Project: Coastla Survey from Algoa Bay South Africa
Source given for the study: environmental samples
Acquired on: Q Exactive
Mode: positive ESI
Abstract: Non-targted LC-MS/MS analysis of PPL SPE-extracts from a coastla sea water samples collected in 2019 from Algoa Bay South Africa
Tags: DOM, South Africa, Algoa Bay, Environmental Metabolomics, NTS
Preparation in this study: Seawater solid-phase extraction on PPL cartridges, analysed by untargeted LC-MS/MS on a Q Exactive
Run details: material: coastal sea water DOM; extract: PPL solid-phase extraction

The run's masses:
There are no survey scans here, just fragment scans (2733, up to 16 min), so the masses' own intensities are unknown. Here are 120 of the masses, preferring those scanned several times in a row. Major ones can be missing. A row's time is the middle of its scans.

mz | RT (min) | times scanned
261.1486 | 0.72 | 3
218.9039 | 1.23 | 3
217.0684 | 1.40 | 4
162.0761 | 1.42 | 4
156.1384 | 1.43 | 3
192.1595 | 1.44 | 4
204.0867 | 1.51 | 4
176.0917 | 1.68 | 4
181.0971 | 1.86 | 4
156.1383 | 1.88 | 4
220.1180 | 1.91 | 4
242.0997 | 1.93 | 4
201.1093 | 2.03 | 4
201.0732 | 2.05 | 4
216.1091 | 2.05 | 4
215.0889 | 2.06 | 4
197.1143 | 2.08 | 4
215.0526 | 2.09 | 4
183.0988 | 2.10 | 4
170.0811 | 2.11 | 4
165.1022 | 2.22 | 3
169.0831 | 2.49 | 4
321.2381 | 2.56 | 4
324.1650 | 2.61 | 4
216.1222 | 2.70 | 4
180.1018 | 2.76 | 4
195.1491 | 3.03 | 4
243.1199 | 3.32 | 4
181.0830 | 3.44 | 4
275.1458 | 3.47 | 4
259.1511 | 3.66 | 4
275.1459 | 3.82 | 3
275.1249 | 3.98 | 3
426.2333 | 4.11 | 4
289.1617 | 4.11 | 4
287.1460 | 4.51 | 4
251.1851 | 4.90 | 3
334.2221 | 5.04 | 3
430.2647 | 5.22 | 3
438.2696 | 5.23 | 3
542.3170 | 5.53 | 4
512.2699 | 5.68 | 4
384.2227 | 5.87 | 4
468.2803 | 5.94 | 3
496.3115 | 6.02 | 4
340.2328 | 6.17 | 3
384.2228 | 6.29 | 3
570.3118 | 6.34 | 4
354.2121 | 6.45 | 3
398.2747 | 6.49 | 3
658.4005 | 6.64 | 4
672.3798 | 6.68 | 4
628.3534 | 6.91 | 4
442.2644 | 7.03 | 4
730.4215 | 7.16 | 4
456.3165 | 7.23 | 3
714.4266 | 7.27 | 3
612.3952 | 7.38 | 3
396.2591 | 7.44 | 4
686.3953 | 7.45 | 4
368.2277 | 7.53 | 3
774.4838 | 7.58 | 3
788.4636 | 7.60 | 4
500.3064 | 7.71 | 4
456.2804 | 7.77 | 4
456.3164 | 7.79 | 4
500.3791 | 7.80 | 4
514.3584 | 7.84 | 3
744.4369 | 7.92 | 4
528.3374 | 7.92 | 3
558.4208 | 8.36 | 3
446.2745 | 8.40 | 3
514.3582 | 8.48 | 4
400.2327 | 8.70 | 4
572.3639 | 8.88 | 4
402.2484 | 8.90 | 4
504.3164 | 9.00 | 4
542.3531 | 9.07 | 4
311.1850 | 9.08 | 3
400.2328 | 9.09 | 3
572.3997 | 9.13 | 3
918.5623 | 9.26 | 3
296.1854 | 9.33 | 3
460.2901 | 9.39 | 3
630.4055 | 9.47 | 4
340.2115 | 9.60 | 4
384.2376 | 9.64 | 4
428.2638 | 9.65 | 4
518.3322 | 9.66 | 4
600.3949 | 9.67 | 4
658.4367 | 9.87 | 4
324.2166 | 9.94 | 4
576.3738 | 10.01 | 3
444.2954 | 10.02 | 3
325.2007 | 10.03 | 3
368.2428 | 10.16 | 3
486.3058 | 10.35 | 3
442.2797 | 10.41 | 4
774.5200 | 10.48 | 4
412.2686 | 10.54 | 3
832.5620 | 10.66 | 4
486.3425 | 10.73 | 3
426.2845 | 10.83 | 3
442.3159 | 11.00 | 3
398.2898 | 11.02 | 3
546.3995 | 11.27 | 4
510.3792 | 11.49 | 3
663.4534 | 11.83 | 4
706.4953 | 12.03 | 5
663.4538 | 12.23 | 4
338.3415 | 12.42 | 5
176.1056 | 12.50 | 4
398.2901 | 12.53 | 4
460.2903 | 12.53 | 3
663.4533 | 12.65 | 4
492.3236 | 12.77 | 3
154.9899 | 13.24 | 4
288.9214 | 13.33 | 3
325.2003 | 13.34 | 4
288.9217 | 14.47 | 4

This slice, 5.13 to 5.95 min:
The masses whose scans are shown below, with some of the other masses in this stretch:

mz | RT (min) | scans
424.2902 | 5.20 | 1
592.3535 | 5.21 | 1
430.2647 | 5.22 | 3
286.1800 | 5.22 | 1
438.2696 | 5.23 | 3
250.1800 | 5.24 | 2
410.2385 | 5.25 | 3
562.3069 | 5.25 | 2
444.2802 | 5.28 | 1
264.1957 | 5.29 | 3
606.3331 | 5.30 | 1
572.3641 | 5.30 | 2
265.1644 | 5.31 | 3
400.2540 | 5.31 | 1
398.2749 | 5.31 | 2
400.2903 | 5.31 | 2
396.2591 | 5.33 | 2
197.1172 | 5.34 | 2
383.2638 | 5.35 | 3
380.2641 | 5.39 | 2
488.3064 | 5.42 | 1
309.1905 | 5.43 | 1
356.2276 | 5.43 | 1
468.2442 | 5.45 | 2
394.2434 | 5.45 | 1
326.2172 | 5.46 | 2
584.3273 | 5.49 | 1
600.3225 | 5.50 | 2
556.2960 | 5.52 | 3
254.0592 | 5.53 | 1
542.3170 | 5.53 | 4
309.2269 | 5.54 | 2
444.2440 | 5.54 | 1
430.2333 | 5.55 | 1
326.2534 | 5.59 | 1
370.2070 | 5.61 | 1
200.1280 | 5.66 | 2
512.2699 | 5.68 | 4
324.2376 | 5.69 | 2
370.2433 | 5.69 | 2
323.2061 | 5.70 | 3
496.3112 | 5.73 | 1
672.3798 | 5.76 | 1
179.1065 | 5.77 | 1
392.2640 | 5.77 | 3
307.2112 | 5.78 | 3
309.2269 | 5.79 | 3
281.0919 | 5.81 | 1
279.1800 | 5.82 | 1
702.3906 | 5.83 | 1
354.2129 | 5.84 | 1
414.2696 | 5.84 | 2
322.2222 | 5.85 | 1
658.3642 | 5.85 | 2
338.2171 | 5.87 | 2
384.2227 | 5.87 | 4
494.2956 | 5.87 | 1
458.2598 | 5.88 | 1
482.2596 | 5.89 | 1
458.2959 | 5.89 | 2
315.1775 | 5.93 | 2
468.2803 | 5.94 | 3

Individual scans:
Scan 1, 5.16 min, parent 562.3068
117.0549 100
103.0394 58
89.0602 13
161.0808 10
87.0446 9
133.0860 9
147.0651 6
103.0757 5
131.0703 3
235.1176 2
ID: [M+NH4]+ of C23H44O14; best candidate, uncertain: COC(=O)COCCOCCOCCOCCOCCOCCOCCOCCOCCOCC(=O)O.
Peaks:
- 87.0446 C4H7O2+
- 89.0602 C4H9O2+
- 103.0394 C4H7O3+
- 103.0757 C5H11O2+
- 117.0549 C5H9O3+
- 133.0860 C6H13O3+
- 147.0651 C6H11O4+
- 161.0808 C7H13O4+
Ranked candidates for C23H44O14 [M+NH4]+:
- COC(=O)COCCOCCOCCOCCOCCOCCOCCOCCOCCOCC(=O)O: 0.63
- not listed: 0.37

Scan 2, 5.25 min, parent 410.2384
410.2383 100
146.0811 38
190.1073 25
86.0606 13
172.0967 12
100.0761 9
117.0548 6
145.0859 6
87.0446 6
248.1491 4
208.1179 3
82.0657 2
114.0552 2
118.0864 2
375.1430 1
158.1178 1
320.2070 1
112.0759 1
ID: By mass alone: 172.0967 C8H14NO3+, 146.0811 C6H12NO3+, 145.0859 C7H13O3+, 117.0548 C5H9O3+, 100.0761 C5H10NO+. No formula scored well. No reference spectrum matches.

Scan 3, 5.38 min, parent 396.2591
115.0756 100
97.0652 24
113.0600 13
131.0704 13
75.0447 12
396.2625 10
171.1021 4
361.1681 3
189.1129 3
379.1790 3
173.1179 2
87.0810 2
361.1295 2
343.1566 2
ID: Ion C18H38NO8+, likely [M+NH4]+ of C18H34O8; structure open.
Peaks:
- 75.0447 C3H7O2+
- 97.0652 C6H9O+
- 113.0600 C6H9O2+
- 115.0756 C6H11O2+
- 131.0704 C6H11O3+
- 396.2625 C18H38NO8+ (precursor)

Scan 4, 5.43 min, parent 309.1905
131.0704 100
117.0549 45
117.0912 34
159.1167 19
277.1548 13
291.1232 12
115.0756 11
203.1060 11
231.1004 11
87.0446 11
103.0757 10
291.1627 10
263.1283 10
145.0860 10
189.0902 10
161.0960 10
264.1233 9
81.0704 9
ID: Ion C14H29O7+, likely [M+H]+ of C14H28O7; structure open.
Peaks:
- 81.0704 C6H9+
- 87.0446 C4H7O2+
- 103.0757 C5H11O2+
- 115.0756 C6H11O2+ (C8H18O5 lost)
- 117.0549 C5H9O3+ (C9H20O4 lost)
- 117.0912 C6H13O2+ (C8H16O5 lost)
- 131.0704 C6H11O3+ (C8H18O4 lost)
- 145.0860 C7H13O3+ (C7H16O4 lost)
- 159.1167 C12H15+
- 161.0960 C11H13O+

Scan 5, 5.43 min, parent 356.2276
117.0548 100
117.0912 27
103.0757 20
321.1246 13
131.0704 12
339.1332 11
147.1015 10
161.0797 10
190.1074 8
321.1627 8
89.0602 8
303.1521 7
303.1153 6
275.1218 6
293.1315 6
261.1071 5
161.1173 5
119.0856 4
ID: Best ion formula, uncertain: C15H34NO8+.
Peaks:
- 89.0602 C4H9O2+
- 103.0757 C5H11O2+
- 117.0548 C5H9O3+
- 117.0912 C6H13O2+
- 119.0856 C9H11+
- 131.0704 C6H11O3+
- 147.1015 C7H15O3+
- 161.1173 C8H17O3+ (C7H17NO5 lost)
- 190.1074 C8H16NO4+

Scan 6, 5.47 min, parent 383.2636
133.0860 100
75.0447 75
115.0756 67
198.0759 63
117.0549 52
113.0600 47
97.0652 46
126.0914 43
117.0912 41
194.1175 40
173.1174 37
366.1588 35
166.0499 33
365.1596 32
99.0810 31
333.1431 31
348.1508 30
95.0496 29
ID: Ion C18H39O8+, likely [M+H]+ of C18H38O8; structure open.
Peaks:
- 75.0447 C3H7O2+
- 95.0496 C6H7O+
- 97.0652 C6H9O+
- 99.0810 C6H11O+
- 113.0600 C6H9O2+
- 115.0756 C6H11O2+
- 117.0549 C5H9O3+
- 117.0912 C6H13O2+
- 133.0860 C6H13O3+
- 173.1174 C9H17O3+

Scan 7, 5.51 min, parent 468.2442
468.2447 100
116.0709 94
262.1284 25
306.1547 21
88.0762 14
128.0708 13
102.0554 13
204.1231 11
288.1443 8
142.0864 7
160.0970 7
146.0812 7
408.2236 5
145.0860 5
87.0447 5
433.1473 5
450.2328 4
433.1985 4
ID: Best ion formula, uncertain: C20H38NO11+.
Peaks:
- 87.0447 C4H7O2+
- 88.0762 C4H10NO+
- 102.0554 C4H8NO2+
- 116.0709 C5H10NO2+
- 128.0708 C6H10NO2+
- 142.0864 C7H12NO2+
- 145.0860 C7H13O3+
- 146.0812 C6H12NO3+
- 160.0970 C7H14NO3+
- 204.1231 C9H18NO4+
- 262.1284 C11H20NO6+
- 288.1443 C13H22NO6+ (C7H16O5 lost)
- 306.1547 C13H24NO7+ (C7H14O4 lost)
- 408.2236 C18H34NO9+ (C2H4O2 lost)
- 468.2447 C20H38NO11+ (precursor)

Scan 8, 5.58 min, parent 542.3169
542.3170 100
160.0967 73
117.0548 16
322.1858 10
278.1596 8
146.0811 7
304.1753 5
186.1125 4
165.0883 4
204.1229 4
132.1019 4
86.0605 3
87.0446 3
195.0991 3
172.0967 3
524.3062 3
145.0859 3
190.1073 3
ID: Best ion formula, uncertain: C24H48NO12+.
Peaks:
- 86.0605 C4H8NO+
- 87.0446 C4H7O2+
- 117.0548 C5H9O3+
- 132.1019 C6H14NO2+
- 146.0811 C6H12NO3+
- 160.0967 C7H14NO3+
- 172.0967 C8H14NO3+
- 186.1125 C9H16NO3+
- 204.1229 C9H18NO4+
- 278.1596 C12H24NO6+
- 304.1753 C14H26NO6+
- 322.1858 C14H28NO7+
- 524.3062 C24H46NO11+ (H2O lost)
- 542.3170 C24H48NO12+ (precursor)

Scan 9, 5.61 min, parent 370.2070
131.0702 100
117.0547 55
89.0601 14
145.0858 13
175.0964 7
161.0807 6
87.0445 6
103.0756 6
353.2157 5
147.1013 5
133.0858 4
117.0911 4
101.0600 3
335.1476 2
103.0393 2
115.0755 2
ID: Ion C15H32NO9+, likely [M+NH4]+ of C15H28O9; structure open.
Peaks:
- 87.0445 C4H7O2+
- 89.0601 C4H9O2+
- 103.0756 C5H11O2+
- 117.0547 C5H9O3+
- 117.0911 C6H13O2+
- 131.0702 C6H11O3+
- 133.0858 C6H13O3+
- 145.0858 C7H13O3+
- 147.1013 C7H15O3+
- 161.0807 C7H13O4+
- 175.0964 C8H15O4+ (C7H17NO5 lost)
Ranked candidates for C15H28O9 [M+NH4]+:
- COC(=O)CCOCCOCCOCCOCCOCCC(=O)O: 0.17
- CCOC(=O)COCCOCCOCCOCCOCC(=O)OC (in silico): 0.15
- COC(=O)CCOCCOCCOCCOCCOCC(=O)OC: 0.08
- not listed: 0.60

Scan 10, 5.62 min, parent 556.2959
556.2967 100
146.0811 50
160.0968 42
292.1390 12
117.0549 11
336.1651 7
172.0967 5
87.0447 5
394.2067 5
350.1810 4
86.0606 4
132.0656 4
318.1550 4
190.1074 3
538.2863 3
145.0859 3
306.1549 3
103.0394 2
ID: The ion is best explained as C24H46NO13+.
Peaks:
- 86.0606 C4H8NO+
- 87.0447 C4H7O2+
- 103.0394 C4H7O3+
- 117.0549 C5H9O3+
- 132.0656 C5H10NO3+
- 145.0859 C7H13O3+
- 146.0811 C6H12NO3+
- 160.0968 C7H14NO3+
- 172.0967 C8H14NO3+
- 190.1074 C8H16NO4+
- 292.1390 C12H22NO7+
- 306.1549 C13H24NO7+
- 318.1550 C14H24NO7+
- 336.1651 C14H26NO8+
- 350.1810 C15H28NO8+
- 394.2067 C17H32NO9+ (C7H14O4 lost)
- 538.2863 C24H44NO12+ (H2O lost)
- 556.2967 C24H46NO13+ (precursor)

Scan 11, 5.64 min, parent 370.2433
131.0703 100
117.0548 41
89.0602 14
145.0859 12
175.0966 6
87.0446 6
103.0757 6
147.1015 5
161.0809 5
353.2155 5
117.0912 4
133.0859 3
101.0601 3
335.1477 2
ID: Ion C16H36NO8+, likely [M+NH4]+ of C16H32O8; structure open.
Peaks:
- 87.0446 C4H7O2+
- 89.0602 C4H9O2+
- 103.0757 C5H11O2+
- 117.0548 C5H9O3+
- 117.0912 C6H13O2+
- 131.0703 C6H11O3+
- 145.0859 C7H13O3+
- 147.1015 C7H15O3+
- 161.0809 C7H13O4+
- 175.0966 C8H15O4+

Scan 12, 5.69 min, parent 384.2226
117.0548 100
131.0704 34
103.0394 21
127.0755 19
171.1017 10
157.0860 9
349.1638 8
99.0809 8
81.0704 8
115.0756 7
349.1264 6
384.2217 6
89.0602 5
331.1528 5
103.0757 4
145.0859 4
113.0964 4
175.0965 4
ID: Ion C16H34NO9+, likely [M+NH4]+ of C16H30O9; structure open.
Peaks:
- 81.0704 C6H9+
- 89.0602 C4H9O2+
- 99.0809 C6H11O+
- 103.0394 C4H7O3+
- 103.0757 C5H11O2+
- 113.0964 C7H13O+
- 115.0756 C6H11O2+
- 117.0548 C5H9O3+
- 127.0755 C7H11O2+
- 131.0704 C6H11O3+
- 145.0859 C7H13O3+
- 157.0860 C8H13O3+
- 171.1017 C9H15O3+
- 175.0965 C8H15O4+
- 384.2217 C16H34NO9+ (precursor)

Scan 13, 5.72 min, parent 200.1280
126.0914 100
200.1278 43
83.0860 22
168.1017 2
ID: Composition C10H18NO3+; not identified further.
Peaks:
- 83.0860 C6H11+ (C4H7NO3 lost)
- 126.0914 C7H12NO+ (C3H6O2 lost)
- 200.1278 C10H18NO3+ (precursor)

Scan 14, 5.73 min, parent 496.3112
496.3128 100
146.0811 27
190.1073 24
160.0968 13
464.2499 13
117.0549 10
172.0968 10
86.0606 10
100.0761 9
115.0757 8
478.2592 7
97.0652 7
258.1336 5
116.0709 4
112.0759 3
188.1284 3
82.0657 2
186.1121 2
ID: Ion C23H46NO10+, likely [M+H]+ of C23H45NO10; structure open. This scan alone may not settle the call.
Peaks:
- 82.0657 C5H8N+
- 86.0606 C4H8NO+
- 97.0652 C6H9O+
- 100.0761 C5H10NO+
- 112.0759 C6H10NO+
- 115.0757 C6H11O2+
- 116.0709 C5H10NO2+
- 117.0549 C5H9O3+
- 146.0811 C6H12NO3+
- 160.0968 C7H14NO3+
- 172.0968 C8H14NO3+
- 186.1121 C9H16NO3+
- 188.1284 C9H18NO3+
- 190.1073 C8H16NO4+
- 258.1336 C12H20NO5+
- 496.3128 C23H46NO10+ (precursor)

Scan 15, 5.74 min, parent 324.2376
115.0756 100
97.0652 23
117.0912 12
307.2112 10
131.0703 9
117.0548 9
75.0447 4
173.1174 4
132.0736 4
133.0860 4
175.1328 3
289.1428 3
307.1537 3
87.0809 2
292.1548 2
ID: Ion C15H34NO6+, likely [M+NH4]+ of C15H30O6; structure open.
Peaks:
- 75.0447 C3H7O2+
- 97.0652 C6H9O+
- 115.0756 C6H11O2+
- 117.0548 C5H9O3+
- 117.0912 C6H13O2+
- 131.0703 C6H11O3+
- 307.2112 C15H31O6+ (NH3 lost)

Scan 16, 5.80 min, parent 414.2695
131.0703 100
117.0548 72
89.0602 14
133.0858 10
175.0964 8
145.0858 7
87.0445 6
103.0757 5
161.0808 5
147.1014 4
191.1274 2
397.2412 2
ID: Ion C18H40NO9+, likely [M+NH4]+ of C18H36O9; structure open.
Peaks:
- 87.0445 C4H7O2+
- 89.0602 C4H9O2+
- 103.0757 C5H11O2+
- 117.0548 C5H9O3+
- 131.0703 C6H11O3+
- 133.0858 C6H13O3+
- 145.0858 C7H13O3+
- 161.0808 C7H13O4+
- 175.0964 C8H15O4+
Ranked candidates for C18H36O9 [M+NH4]+:
- COC(=O)COCCOCCOCCOCCOCCOCCOC(C)C: 0.19
- CCOCCOCCOCCOCCOCCOCCOCCC(=O)OC: 0.08
- not listed: 0.73

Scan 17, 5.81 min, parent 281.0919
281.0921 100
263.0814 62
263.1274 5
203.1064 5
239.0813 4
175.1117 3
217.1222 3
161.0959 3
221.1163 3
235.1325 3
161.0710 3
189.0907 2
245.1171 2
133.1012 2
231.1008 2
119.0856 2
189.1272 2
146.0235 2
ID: Ion C16H13N2O3+, likely [M+H]+ of C16H12N2O3; structure open.
Peaks:
- 161.0710 C9H9N2O+ (C7H4O2 lost)
- 239.0813 C14H11N2O2+ (C2H2O lost)
- 263.0814 C16H11N2O2+ (H2O lost)
- 281.0921 C16H13N2O3+ (precursor)

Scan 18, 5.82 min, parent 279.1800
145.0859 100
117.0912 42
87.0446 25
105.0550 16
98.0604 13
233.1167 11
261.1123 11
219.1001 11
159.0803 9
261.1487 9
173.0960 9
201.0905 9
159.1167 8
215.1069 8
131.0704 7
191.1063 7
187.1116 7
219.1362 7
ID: Ion C13H27O6+, likely [M+H]+ of C13H26O6; structure open.
Peaks:
- 87.0446 C4H7O2+ (C9H20O4 lost)
- 105.0550 C4H9O3+ (C9H18O3 lost)
- 117.0912 C6H13O2+ (C7H14O4 lost)
- 131.0704 C6H11O3+ (C7H16O3 lost)
- 145.0859 C7H13O3+ (C6H14O3 lost)
- 159.1167 C12H15+
- 191.1063 C12H15O2+

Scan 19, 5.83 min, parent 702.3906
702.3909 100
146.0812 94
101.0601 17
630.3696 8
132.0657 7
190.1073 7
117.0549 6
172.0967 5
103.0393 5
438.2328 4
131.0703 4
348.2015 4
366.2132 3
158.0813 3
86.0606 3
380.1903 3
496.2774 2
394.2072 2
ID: Ion C31H60NO16+, likely [M+H]+ of C31H59NO16; structure open.
Peaks:
- 101.0601 C5H9O2+
- 103.0393 C4H7O3+
- 117.0549 C5H9O3+
- 132.0657 C5H10NO3+
- 146.0812 C6H12NO3+
- 172.0967 C8H14NO3+
- 190.1073 C8H16NO4+
- 438.2328 C19H36NO10+
- 630.3696 C28H56NO14+ (C3H4O2 lost)
- 702.3909 C31H60NO16+ (precursor)

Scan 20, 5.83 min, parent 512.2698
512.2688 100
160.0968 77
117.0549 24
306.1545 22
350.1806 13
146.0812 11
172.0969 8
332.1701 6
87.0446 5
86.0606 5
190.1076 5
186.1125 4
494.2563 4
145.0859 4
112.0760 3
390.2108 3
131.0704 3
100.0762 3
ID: Level 4: C22H42NO12+.
Peaks:
- 86.0606 C4H8NO+
- 87.0446 C4H7O2+
- 100.0762 C5H10NO+
- 112.0760 C6H10NO+
- 117.0549 C5H9O3+
- 131.0704 C6H11O3+
- 145.0859 C7H13O3+
- 146.0812 C6H12NO3+
- 160.0968 C7H14NO3+
- 172.0969 C8H14NO3+
- 186.1125 C9H16NO3+
- 190.1076 C8H16NO4+
- 306.1545 C13H24NO7+
- 332.1701 C15H26NO7+ (C7H16O5 lost)
- 350.1806 C15H28NO8+ (C7H14O4 lost)
- 512.2688 C22H42NO12+ (precursor)

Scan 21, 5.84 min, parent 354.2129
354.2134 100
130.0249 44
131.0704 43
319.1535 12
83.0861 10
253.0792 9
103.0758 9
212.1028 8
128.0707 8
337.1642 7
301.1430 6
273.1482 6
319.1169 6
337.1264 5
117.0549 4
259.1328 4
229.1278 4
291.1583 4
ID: Best ion formula, uncertain: C15H32NO8+. This scan alone may not settle the call.

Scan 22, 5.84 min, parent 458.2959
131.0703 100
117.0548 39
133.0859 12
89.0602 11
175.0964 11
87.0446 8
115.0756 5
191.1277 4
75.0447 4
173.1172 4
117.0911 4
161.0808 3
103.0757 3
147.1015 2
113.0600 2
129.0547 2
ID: Ion C20H44NO10+, likely [M+NH4]+ of C20H40O10; structure open.
Peaks:
- 87.0446 C4H7O2+
- 89.0602 C4H9O2+
- 115.0756 C6H11O2+
- 117.0548 C5H9O3+
- 131.0703 C6H11O3+
- 133.0859 C6H13O3+
- 175.0964 C8H15O4+
- 191.1277 C9H19O4+

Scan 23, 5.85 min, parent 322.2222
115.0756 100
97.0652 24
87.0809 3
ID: Ion C15H32NO6+, likely [M+NH4]+ of C15H28O6; structure open.
Peaks:
- 97.0652 C6H9O+
- 115.0756 C6H11O2+

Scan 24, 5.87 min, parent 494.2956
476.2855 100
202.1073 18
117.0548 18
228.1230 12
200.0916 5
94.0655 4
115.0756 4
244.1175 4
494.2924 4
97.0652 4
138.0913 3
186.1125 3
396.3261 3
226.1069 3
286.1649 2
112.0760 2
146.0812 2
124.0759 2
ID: Ion C23H44NO10+, likely [M+H]+ of C23H43NO10; structure open.
Peaks:
- 94.0655 C6H8N+
- 115.0756 C6H11O2+
- 117.0548 C5H9O3+
- 200.0916 C9H14NO4+
- 202.1073 C9H16NO4+
- 228.1230 C11H18NO4+
- 476.2855 C23H42NO9+ (H2O lost)
- 494.2924 C23H44NO10+ (precursor)

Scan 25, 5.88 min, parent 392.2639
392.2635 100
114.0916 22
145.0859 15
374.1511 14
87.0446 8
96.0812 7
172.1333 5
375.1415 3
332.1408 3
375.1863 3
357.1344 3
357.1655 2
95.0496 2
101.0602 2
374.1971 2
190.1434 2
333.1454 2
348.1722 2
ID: By mass alone: 172.1333 C9H18NO2+, 145.0859 C7H13O3+, 114.0916 C6H12NO+, 96.0812 C6H10N+, 95.0496 C6H7O+. No formula scored well. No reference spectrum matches.

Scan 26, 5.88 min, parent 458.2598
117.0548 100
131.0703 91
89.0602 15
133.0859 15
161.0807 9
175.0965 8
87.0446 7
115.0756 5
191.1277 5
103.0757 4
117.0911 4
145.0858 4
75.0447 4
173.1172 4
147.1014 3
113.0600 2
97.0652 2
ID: Ion C19H40NO11+, likely [M+NH4]+ of C19H36O11; structure open.
Peaks:
- 87.0446 C4H7O2+
- 89.0602 C4H9O2+
- 103.0757 C5H11O2+
- 115.0756 C6H11O2+
- 117.0548 C5H9O3+
- 117.0911 C6H13O2+
- 131.0703 C6H11O3+
- 133.0859 C6H13O3+
- 161.0807 C7H13O4+
- 175.0965 C8H15O4+
- 191.1277 C9H19O4+
Ranked candidates:
- NOCCOCCOCCOCCOCCOCCOCCOCCOCCC(=O)O as [M+H]+: 0.11
- COC(=O)CCOCCOCCOCCOCCOCCOCCOCC(=O)OC as [M+NH4]+: 0.04
- not listed: 0.85

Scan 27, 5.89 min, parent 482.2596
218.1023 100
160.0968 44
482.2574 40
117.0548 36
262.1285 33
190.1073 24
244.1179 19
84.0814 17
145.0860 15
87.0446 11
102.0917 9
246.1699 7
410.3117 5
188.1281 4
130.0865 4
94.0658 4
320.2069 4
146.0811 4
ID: Ranked ion formulas (unconfirmed): C21H40NO11+ 0.78. Assuming C21H40NO11+: assigned ions: 262.1285 C11H20NO6+, 246.1699 C12H24NO4+, 244.1179 C11H18NO5+, 218.1023 C9H16NO5+, 190.1073 C8H16NO4+, 160.0968 C7H14NO3+, 145.0860 C7H13O3+, 117.0548 C5H9O3+, 87.0446 C4H7O2+. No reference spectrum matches.

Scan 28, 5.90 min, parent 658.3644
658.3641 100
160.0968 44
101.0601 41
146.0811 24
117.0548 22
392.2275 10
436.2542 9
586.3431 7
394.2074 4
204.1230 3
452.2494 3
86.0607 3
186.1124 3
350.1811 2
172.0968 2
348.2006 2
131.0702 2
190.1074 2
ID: Ranked ion formulas (unconfirmed): C29H56NO15+ 0.70. Assuming C29H56NO15+: assigned product ions: 586.3431 C26H52NO13+, 452.2494 C20H38NO10+, 436.2542 C20H38NO9+, 394.2074 C17H32NO9+, 392.2275 C18H34NO8+, 350.1811 C15H28NO8+, 204.1230 C9H18NO4+, 190.1074 C8H16NO4+, 186.1124 C9H16NO3+, 172.0968 C8H14NO3+, 160.0968 C7H14NO3+, 131.0702 C6H11O3+, 117.0548 C5H9O3+, 101.0601 C5H9O2+. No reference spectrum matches.

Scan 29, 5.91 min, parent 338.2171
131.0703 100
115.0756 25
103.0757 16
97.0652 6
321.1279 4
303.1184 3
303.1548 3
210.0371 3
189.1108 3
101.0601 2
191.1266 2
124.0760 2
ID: Ion C15H32NO7+, likely [M+NH4]+ of C15H28O7; structure open.
Peaks:
- 97.0652 C6H9O+
- 103.0757 C5H11O2+
- 115.0756 C6H11O2+
- 131.0703 C6H11O3+

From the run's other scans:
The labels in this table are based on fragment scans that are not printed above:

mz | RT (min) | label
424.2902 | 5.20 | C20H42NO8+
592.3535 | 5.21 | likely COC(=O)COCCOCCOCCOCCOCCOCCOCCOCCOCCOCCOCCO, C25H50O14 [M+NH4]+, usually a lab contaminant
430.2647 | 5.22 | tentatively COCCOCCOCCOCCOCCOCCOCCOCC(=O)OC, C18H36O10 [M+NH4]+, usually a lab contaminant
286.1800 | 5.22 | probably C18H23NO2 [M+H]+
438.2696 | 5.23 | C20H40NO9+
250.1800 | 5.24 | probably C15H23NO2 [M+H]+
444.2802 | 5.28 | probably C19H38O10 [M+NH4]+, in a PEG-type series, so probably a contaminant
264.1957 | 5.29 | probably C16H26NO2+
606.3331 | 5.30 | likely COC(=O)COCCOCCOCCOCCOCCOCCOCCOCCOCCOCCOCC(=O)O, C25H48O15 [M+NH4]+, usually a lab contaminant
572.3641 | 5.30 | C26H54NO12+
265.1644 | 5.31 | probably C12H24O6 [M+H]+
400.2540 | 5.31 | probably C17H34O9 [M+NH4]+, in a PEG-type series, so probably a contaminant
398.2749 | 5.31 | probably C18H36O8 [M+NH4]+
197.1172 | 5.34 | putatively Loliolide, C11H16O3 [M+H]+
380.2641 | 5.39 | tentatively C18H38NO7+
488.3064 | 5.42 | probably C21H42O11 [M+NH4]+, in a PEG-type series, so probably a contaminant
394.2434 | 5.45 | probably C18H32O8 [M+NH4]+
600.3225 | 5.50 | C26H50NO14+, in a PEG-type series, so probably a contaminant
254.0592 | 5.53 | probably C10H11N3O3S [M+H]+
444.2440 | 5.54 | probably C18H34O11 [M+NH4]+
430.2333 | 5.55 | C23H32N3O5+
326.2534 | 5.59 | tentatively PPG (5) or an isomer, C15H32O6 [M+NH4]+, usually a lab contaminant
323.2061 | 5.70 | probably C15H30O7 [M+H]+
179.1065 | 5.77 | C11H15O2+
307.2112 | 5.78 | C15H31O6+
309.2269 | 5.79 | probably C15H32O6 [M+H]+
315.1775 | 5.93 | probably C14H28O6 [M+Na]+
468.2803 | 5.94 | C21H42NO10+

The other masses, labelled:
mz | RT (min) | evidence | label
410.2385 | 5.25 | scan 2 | no label
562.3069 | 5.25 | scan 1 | tentatively COC(=O)COCCOCCOCCOCCOCCOCCOCCOCCOCCOCC(=O)O, C23H44O14 [M+NH4]+, usually a lab contaminant
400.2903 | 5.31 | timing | probably [M+NH4]+ of the molecule that gives 383.2638 (C18H38O8)
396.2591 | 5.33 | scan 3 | probably C18H34O8 [M+NH4]+
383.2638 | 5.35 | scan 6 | probably C18H38O8 [M+H]+
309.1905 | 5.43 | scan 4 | probably C14H28O7 [M+H]+
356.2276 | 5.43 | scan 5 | tentatively C15H34NO8+, in a PEG-type series, so probably a contaminant
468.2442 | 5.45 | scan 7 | tentatively C20H38NO11+, in a PEG-type series, so probably a contaminant
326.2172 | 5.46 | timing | probably [M+NH4]+ of the molecule that gives 309.1905 (C14H28O7)
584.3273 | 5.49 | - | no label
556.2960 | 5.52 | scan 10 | C24H46NO13+, in a PEG-type series, so probably a contaminant
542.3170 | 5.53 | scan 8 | tentatively C24H48NO12+
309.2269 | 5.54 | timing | probably [M+H]+ of the molecule that gives 326.2534 (tentatively PPG (5) or an isomer), usually a lab contaminant
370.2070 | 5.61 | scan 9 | probably C15H28O9 [M+NH4]+, in a PEG-type series, so probably a contaminant
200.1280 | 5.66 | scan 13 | C10H18NO3+
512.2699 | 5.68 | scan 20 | C22H42NO12+, in a PEG-type series, so probably a contaminant
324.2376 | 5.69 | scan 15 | probably C15H30O6 [M+NH4]+
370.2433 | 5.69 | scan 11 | probably C16H32O8 [M+NH4]+, in a PEG-type series, so probably a contaminant
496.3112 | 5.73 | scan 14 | probably C23H45NO10 [M+H]+
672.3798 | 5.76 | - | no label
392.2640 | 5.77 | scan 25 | no label
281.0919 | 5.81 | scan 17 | probably C16H12N2O3 [M+H]+
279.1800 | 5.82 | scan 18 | probably C13H26O6 [M+H]+
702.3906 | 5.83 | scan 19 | probably C31H59NO16 [M+H]+, in a PEG-type series, so probably a contaminant
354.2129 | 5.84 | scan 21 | tentatively C15H32NO8+
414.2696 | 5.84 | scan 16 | probably C18H36O9 [M+NH4]+, in a PEG-type series, so probably a contaminant
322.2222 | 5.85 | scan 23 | probably C15H28O6 [M+NH4]+
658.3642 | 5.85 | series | probably an ethoxylated polymer, one of a series 44.026 Da apart in neutral mass
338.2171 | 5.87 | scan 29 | probably C15H28O7 [M+NH4]+
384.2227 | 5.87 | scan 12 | probably C16H30O9 [M+NH4]+, in a PEG-type series, so probably a contaminant
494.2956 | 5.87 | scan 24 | probably C23H43NO10 [M+H]+
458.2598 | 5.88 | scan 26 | probably C19H36O11 [M+NH4]+, in a PEG-type series, so probably a contaminant
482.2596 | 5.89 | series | probably an ethoxylated polymer, one of a series 44.026 Da apart in neutral mass
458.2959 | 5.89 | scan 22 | probably C20H40O10 [M+NH4]+, in a PEG-type series, so probably a contaminant

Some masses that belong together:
- At 5.35 min, 2 masses probably come from one molecule, C18H38O8: 383.2638 [M+H]+ and 400.2903 [M+NH4]+.
- At 5.43 min, 2 masses probably come from one molecule, C14H28O7: 309.1905 [M+H]+ and 326.2172 [M+NH4]+.
- At 5.59 min, 2 masses probably come from one molecule, tentatively PPG (5) or an isomer (C15H32O6), usually a lab contaminant: 326.2534 [M+NH4]+ and 309.2269 [M+H]+.